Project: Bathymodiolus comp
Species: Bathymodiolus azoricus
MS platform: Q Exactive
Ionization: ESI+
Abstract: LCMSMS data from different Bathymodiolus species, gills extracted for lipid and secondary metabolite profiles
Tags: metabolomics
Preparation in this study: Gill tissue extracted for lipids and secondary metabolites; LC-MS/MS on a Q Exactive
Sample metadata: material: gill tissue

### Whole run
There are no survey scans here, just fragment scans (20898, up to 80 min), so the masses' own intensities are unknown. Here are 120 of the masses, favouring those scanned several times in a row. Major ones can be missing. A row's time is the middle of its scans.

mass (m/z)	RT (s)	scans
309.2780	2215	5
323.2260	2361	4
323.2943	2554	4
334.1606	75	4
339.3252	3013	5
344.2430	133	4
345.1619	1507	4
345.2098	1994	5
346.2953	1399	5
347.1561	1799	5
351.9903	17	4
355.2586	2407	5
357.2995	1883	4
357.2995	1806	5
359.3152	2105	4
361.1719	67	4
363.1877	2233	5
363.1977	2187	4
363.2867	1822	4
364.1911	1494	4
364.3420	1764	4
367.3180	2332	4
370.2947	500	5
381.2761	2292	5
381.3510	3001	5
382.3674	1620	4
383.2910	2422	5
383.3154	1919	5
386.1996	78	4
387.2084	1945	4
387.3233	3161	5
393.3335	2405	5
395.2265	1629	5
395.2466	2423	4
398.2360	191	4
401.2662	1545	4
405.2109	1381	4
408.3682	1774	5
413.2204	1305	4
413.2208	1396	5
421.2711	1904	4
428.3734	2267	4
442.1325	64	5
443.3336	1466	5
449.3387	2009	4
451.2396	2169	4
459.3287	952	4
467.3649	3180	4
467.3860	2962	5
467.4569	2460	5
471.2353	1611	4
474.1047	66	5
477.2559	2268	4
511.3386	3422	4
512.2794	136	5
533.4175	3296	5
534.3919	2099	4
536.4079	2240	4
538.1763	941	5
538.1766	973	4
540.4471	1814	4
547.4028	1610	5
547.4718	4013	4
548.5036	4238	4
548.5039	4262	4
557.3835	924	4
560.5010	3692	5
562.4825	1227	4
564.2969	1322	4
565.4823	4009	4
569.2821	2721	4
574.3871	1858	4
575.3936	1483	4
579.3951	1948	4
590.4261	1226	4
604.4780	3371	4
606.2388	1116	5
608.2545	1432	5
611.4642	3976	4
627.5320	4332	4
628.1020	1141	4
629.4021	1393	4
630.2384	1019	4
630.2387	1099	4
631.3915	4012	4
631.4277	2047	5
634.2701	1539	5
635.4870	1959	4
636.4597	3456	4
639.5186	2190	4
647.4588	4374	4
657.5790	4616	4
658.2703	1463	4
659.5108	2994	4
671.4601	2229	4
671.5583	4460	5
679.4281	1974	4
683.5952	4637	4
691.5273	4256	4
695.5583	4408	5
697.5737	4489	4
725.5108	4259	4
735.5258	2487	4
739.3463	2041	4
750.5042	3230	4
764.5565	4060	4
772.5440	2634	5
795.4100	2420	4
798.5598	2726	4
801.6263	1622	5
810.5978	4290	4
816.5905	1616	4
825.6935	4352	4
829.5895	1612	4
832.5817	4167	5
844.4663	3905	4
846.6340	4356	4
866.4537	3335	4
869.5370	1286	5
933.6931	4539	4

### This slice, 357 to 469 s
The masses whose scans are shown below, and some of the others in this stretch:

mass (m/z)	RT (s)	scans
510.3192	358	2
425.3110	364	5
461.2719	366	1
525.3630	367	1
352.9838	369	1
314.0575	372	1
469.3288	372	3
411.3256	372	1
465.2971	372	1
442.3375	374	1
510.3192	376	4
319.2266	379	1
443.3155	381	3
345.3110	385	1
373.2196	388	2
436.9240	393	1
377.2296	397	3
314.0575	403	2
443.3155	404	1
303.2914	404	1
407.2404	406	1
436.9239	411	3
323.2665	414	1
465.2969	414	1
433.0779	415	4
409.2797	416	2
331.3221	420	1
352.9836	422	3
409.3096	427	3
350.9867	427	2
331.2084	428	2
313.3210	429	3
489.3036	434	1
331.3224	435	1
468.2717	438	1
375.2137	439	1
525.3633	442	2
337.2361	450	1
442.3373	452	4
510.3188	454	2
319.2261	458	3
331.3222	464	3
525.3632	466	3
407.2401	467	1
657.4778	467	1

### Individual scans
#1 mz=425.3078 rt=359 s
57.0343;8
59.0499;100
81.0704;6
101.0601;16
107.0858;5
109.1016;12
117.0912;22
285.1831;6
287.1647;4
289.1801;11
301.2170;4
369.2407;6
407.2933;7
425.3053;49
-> Tentative formulas, best first: C25H45O3S+, score 0.78. If C25H45O3S+: peaks explained: 117.0912 C6H13O2+, 109.1016 C8H13+, 107.0858 C8H11+, 101.0601 C5H9O2+, 81.0704 C6H9+, 59.0499 C3H7O+, 57.0343 C3H5O+. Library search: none.

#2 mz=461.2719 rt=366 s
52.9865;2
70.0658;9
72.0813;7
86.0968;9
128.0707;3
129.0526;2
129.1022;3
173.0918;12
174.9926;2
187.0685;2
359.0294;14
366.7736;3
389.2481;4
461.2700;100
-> By mass alone: 173.0918 C7H13N2O3+, 128.0707 C6H10NO2+, 86.0968 C5H12N+, 72.0813 C4H10N+, 70.0658 C4H8N+. No confident formula. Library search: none.

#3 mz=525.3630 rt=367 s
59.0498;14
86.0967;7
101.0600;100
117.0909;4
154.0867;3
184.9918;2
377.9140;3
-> Ion formula C26H53O10+; adduct and structure open. (p = 0.94).
Peaks:
  59.0498 C3H7O+
  101.0600 C5H9O2+

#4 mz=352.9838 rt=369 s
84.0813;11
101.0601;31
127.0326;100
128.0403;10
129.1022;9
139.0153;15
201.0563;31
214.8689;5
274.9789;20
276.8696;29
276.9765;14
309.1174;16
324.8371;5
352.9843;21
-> By mass alone: 101.0601 C5H9O2+, 84.0813 C5H10N+. No confident formula. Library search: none.

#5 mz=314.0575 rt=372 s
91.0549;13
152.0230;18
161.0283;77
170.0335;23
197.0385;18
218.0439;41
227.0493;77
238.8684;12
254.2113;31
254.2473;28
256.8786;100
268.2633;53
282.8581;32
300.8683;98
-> By mass alone: 91.0549 C7H7+. No confident formula. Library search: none.

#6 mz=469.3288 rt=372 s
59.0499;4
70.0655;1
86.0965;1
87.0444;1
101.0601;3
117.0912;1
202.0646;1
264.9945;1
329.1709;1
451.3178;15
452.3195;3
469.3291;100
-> C28H46NaO4+; most likely C28H46O4 as [M+Na]+. No structure assigned. (p = 0.82).
Peaks:
  59.0499 C3H7O+
  87.0444 C4H7O2+
  101.0601 C5H9O2+
  117.0912 C6H13O2+
  451.3178 C28H44NaO3+ (H2O lost)
  469.3291 C28H46NaO4+ precursor

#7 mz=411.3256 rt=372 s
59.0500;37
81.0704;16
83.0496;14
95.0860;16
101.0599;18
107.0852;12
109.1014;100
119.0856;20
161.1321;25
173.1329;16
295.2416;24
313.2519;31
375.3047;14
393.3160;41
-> Ion formula C28H43O2+; adduct and structure open. (p = 0.99). Class: Steroids and steroid derivatives.
Peaks:
  59.0500 C3H7O+
  81.0704 C6H9+
  83.0496 C5H7O+
  95.0860 C7H11+
  101.0599 C5H9O2+
  107.0852 C8H11+
  109.1014 C8H13+
  119.0856 C9H11+
  161.1321 C12H17+
  173.1329 C13H17+
  295.2416 C22H31+
  375.3047 C28H39+ (2 H2O lost)
  393.3160 C28H41O+ (H2O lost)

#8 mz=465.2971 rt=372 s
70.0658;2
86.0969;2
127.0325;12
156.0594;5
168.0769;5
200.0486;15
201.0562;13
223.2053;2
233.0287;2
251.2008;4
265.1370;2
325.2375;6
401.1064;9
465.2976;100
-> By mass alone: 168.0769 C7H10N3O2+, 86.0969 C5H12N+, 70.0658 C4H8N+. No confident formula. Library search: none.

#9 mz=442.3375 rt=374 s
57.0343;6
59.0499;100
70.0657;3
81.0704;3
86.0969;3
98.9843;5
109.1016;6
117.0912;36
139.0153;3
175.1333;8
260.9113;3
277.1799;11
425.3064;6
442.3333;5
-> [M+NH4]+ of C21H44O8; probably PPG (7), CC(O)COC(C)COC(C)COC(C)COC(C)COC(C)COC(C)CO or a near isomer. (p = 0.90).
Peaks:
  57.0343 C3H5O+
  59.0499 C3H7O+
  109.1016 C8H13+
  117.0912 C6H13O2+
  175.1333 C9H19O3+
  442.3333 C21H48NO8+ precursor
Structure candidates for C21H44O8 [M+NH4]+, most likely first:
  0.33 PPG (7), CC(O)COC(C)COC(C)COC(C)COC(C)COC(C)COC(C)CO
  0.06 CC(O)COCC(C)OCC(C)OCC(C)OCC(C)OCC(C)OCC(C)O
  0.61 not listed

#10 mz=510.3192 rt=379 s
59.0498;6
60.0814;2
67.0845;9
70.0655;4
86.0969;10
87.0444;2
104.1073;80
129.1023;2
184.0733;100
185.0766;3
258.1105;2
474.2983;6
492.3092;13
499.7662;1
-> A weak lead: LPC 16:1;O, C24H48NO8P, [M+H]+. (p = 0.94).
Peaks:
  59.0498 C3H7O+
  70.0655 C4H8N+
  86.0969 C5H12N+
  104.1073 C5H14NO+
  184.0733 C5H15NO4P+
  474.2983 C24H45NO6P+ (2 H2O lost)
  492.3092 C24H47NO7P+ (H2O lost)

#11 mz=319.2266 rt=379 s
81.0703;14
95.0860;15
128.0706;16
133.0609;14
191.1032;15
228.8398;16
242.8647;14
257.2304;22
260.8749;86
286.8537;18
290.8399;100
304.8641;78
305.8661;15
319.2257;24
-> C20H31O3+; most likely C20H30O3 as [M+H]+. No structure assigned. Much of the strong signal is not assigned to this ion.

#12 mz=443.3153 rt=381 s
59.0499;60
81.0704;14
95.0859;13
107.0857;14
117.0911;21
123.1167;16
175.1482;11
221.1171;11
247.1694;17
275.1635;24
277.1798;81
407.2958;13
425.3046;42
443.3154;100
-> Ion formula C28H43O4+; adduct and structure open. (p = 1.00).
Peaks:
  59.0499 C3H7O+
  81.0704 C6H9+
  95.0859 C7H11+
  107.0857 C8H11+
  117.0911 C6H13O2+
  123.1167 C9H15+
  175.1482 C13H19+
  221.1171 C13H17O3+
  247.1694 C16H23O2+
  277.1798 C17H25O3+
  407.2958 C28H39O2+ (2 H2O lost)
  425.3046 C28H41O3+ (H2O lost)
  443.3154 C28H43O4+ precursor

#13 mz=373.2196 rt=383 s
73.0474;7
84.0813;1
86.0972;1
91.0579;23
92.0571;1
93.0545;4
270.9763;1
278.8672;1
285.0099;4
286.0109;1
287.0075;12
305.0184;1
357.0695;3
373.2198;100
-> By mass alone: 93.0545 C3H9O3+, 86.0972 C5H12N+, 84.0813 C5H10N+. No confident formula. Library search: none.

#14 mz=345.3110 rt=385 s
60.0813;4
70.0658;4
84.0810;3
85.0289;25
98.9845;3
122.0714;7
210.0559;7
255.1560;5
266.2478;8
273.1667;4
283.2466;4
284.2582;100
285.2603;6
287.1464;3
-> Tentative formulas, best first: C19H41N2O3+, score 0.58. Top candidate: [M+H]+ of C19H40N2O3. If C19H41N2O3+: peaks explained: 284.2582 C17H34NO2+, 266.2478 C17H32NO+, 85.0289 C4H5O2+, 60.0813 C3H10N+. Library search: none.

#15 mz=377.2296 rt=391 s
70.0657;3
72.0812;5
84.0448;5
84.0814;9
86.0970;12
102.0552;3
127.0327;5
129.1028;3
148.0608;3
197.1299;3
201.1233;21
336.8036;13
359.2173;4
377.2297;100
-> By mass alone: 129.1028 C6H13N2O+, 102.0552 C4H8NO2+, 86.0970 C5H12N+, 84.0814 C5H10N+, 84.0448 C4H6NO+, 72.0812 C4H10N+, 70.0657 C4H8N+. No confident formula. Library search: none.

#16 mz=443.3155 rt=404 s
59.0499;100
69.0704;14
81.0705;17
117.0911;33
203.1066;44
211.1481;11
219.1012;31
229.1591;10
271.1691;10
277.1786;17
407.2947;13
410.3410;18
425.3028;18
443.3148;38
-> Tentative composition C28H43O4+. (p = 0.79).
Peaks:
  59.0499 C3H7O+
  69.0704 C5H9+
  81.0705 C6H9+
  117.0911 C6H13O2+
  203.1066 C13H15O2+
  211.1481 C16H19+
  219.1012 C13H15O3+
  229.1591 C16H21O+
  271.1691 C18H23O2+
  407.2947 C28H39O2+ (2 H2O lost)
  443.3148 C28H43O4+ precursor

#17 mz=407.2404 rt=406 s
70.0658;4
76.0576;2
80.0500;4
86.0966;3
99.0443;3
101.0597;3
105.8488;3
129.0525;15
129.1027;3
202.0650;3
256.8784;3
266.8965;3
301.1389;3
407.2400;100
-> By mass alone: 129.1027 C6H13N2O+, 101.0597 C5H9O2+, 99.0443 C5H7O2+, 86.0966 C5H12N+, 80.0500 C5H6N+, 70.0658 C4H8N+. No confident formula. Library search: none.

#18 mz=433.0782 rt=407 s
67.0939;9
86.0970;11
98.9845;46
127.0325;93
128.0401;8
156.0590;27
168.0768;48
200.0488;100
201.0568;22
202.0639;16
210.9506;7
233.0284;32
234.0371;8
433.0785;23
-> C14H21N6O4S3+; most likely C14H20N6O4S3 as [M+H]+. No structure assigned. (p = 0.88).
Peaks:
  86.0970 C5H12N+
  127.0325 C5H7N2S+
  156.0590 C6H10N3S+
  168.0768 C7H10N3O2+
  200.0488 C7H10N3O2S+
  234.0371 C7H12N3O2S2+
  433.0785 C14H21N6O4S3+ precursor
Structure candidates for C14H20N6O4S3 [M+H]+, most likely first:
  0.19 Cn1cnc(SSSc2ncn(C)c2CC(N)C(=O)O)c1CC(N)C(=O)O (in silico)
  0.81 not listed

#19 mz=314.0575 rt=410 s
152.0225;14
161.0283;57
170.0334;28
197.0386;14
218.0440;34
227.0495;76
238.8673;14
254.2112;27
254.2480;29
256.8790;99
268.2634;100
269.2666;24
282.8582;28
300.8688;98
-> No confident formula. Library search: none.

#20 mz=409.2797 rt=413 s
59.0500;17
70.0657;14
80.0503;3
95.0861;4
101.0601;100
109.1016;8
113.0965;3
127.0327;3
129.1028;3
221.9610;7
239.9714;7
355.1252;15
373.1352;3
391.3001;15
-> By mass alone: 109.1016 C8H13+, 101.0601 C5H9O2+, 70.0657 C4H8N+. No confident formula. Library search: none.

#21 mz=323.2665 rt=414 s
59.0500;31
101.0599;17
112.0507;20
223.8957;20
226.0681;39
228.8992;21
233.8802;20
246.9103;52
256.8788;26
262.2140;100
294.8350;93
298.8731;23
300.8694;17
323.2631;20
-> Tentative composition C17H36N2NaO2+. Much of the strong signal is not assigned to this ion.

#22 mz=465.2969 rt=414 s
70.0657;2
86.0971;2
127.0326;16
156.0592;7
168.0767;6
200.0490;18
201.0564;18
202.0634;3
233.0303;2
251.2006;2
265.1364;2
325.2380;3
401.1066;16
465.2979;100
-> By mass alone: 168.0767 C7H10N3O2+, 86.0971 C5H12N+, 70.0657 C4H8N+. No confident formula. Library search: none.

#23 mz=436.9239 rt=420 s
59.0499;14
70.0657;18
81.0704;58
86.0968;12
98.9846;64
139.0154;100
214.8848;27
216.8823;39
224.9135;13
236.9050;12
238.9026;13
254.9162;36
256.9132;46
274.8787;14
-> Reads as inorganic or metal-containing ion. (p = 0.80)

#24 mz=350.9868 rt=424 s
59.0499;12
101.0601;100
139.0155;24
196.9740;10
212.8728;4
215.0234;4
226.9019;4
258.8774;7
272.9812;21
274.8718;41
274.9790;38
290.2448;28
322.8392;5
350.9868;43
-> Tentative composition C9H18Cl3NaO4P+. The selected precursor is its M+2 isotope peak.

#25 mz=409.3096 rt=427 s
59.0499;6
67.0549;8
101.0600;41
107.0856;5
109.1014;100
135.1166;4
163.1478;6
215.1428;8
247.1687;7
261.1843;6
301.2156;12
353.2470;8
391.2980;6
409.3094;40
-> Tentative composition C28H41O2+. (p = 0.58).
Peaks:
  59.0499 C3H7O+
  67.0549 C5H7+
  101.0600 C5H9O2+
  107.0856 C8H11+
  109.1014 C8H13+
  135.1166 C10H15+
  163.1478 C12H19+
  215.1428 C15H19O+
  353.2470 C24H33O2+ (C4H8 lost)
  409.3094 C28H41O2+ precursor

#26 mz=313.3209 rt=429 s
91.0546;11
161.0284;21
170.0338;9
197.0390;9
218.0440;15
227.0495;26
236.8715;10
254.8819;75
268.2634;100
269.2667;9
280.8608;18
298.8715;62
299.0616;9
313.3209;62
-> Tentatively N-[3-(dimethylamino)propyl]tetradecanamide, CCCCCCCCCCCCCC(=O)NCCCN(C)C or a related isomer (C19H40N2O, [M+H]+). Much of the strong signal is not assigned to this ion.

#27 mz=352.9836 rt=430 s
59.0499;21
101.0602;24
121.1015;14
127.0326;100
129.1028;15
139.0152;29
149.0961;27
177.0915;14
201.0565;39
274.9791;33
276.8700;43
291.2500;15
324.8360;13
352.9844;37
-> By mass alone: 129.1028 C6H13N2O+, 121.1015 C9H13+, 101.0602 C5H9O2+, 59.0499 C3H7O+. No confident formula. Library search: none.

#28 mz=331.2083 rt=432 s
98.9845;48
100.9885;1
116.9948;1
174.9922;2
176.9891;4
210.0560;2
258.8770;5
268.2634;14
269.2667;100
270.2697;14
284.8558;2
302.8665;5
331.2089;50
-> Ion formula C15H32NaO6+; adduct and structure open. This ion alone may not settle the call. Much of the strong signal is not assigned to this ion.

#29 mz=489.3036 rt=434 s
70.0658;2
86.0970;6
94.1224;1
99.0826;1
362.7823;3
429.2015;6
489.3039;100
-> By mass alone: 86.0970 C5H12N+, 70.0658 C4H8N+. No confident formula. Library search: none.

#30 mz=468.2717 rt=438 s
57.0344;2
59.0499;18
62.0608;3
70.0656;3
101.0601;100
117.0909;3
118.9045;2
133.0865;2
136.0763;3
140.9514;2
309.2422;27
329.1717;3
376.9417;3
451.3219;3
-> Tentative composition C21H43NO8P+. (p = 0.75).
Peaks:
  59.0499 C3H7O+
  101.0601 C5H9O2+
  309.2422 C19H33O3+

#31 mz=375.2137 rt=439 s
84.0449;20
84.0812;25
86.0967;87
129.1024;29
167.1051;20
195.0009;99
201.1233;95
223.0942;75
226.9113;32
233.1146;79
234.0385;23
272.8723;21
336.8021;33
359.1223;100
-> By mass alone: 129.1024 C6H13N2O+, 86.0967 C5H12N+, 84.0812 C5H10N+, 84.0449 C4H6NO+. No confident formula. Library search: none.

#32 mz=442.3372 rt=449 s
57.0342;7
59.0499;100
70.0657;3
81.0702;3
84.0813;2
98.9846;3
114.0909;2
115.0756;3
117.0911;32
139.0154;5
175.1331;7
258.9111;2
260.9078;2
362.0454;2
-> PPG (7), CC(O)COC(C)COC(C)COC(C)COC(C)COC(C)COC(C)CO or a close isomer (C21H44O8, [M+NH4]+). (p = 0.91).
Peaks:
  57.0342 C3H5O+
  59.0499 C3H7O+
  117.0911 C6H13O2+
  175.1331 C9H19O3+
Structure candidates for C21H44O8 [M+NH4]+, most likely first:
  0.33 PPG (7), CC(O)COC(C)COC(C)COC(C)COC(C)COC(C)COC(C)CO
  0.06 CC(O)COCC(C)OCC(C)OCC(C)OCC(C)OCC(C)OCC(C)O
  0.61 not listed

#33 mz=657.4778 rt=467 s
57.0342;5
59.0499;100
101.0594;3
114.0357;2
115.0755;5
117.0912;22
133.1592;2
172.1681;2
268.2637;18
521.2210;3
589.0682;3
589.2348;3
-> [M+H]+ of C33H68O12: PPG (11), CC(O)COC(C)COC(C)COC(C)COC(C)COC(C)COC(C)COC(C)COC(C)COC(C)COC(C)CO. (p = 0.91).
Peaks:
  57.0342 C3H5O+
  59.0499 C3H7O+
  115.0755 C6H11O2+
  117.0912 C6H13O2+
Structure candidates for C33H68O12 [M+H]+, most likely first:
  0.91 PPG (11), CC(O)COC(C)COC(C)COC(C)COC(C)COC(C)COC(C)COC(C)COC(C)COC(C)COC(C)CO
  0.09 not listed

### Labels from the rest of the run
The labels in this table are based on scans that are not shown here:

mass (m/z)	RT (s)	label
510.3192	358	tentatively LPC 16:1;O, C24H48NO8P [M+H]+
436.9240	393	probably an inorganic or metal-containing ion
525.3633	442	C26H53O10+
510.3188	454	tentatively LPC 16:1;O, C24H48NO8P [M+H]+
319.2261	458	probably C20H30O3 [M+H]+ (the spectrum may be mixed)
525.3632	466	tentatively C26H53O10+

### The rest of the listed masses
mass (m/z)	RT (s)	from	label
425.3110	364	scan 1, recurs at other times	unassigned (perhaps background, or a peak's tail)
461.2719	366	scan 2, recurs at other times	unassigned (perhaps background, or a peak's tail)
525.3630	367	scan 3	C26H53O10+
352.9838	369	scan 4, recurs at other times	unassigned (perhaps background, or a peak's tail)
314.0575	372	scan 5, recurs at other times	unassigned (perhaps background, or a peak's tail)
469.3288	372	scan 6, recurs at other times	probably C28H46O4 [M+Na]+ (perhaps background, or a peak's tail)
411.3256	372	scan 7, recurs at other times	C28H43O2+ (perhaps background, or a peak's tail)
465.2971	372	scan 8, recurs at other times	unassigned (perhaps background, or a peak's tail)
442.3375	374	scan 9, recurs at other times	likely PPG (7) or an isomer, C21H44O8 [M+NH4]+, usually a lab contaminant (perhaps background, or a peak's tail)
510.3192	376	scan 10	tentatively LPC 16:1;O, C24H48NO8P [M+H]+
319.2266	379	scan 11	probably C20H30O3 [M+H]+ (the spectrum may be mixed)
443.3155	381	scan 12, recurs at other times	C28H43O4+ (perhaps background, or a peak's tail)
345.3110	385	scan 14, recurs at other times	unassigned (perhaps background, or a peak's tail)
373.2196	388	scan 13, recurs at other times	unassigned (perhaps background, or a peak's tail)
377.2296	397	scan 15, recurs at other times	unassigned (perhaps background, or a peak's tail)
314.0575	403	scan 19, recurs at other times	unassigned (perhaps background, or a peak's tail)
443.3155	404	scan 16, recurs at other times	tentatively C28H43O4+ (perhaps background, or a peak's tail)
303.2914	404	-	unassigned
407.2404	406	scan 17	unassigned
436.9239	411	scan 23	probably an inorganic or metal-containing ion
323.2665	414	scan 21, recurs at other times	tentatively C17H36N2NaO2+ (the spectrum may be mixed) (perhaps background, or a peak's tail)
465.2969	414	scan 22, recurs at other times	unassigned (perhaps background, or a peak's tail)
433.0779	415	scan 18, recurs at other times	probably C14H20N6O4S3 [M+H]+ (perhaps background, or a peak's tail)
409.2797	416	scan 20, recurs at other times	unassigned (perhaps background, or a peak's tail)
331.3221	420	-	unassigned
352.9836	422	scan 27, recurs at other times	unassigned (perhaps background, or a peak's tail)
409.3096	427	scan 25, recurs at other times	tentatively C28H41O2+ (perhaps background, or a peak's tail)
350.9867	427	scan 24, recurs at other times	perhaps an isotope peak of C9H18Cl3NaO4P+ (perhaps background, or a peak's tail)
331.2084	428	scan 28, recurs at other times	probably C15H32NaO6+ (the spectrum may be mixed) (perhaps background, or a peak's tail)
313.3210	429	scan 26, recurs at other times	tentatively N-[3-(dimethylamino)propyl]tetradecanamide or an isomer, C19H40N2O [M+H]+ (the spectrum may be mixed), usually a lab contaminant (perhaps background, or a peak's tail)
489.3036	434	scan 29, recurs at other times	unassigned (perhaps background, or a peak's tail)
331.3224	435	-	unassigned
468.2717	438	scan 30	tentatively C21H43NO8P+
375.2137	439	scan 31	unassigned
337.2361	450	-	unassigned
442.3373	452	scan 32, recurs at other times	PPG (7) or an isomer, C21H44O8 [M+NH4]+, usually a lab contaminant (perhaps background, or a peak's tail)
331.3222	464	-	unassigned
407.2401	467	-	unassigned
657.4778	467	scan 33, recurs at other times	PPG (11), C33H68O12 [M+H]+, usually a lab contaminant (perhaps background, or a peak's tail)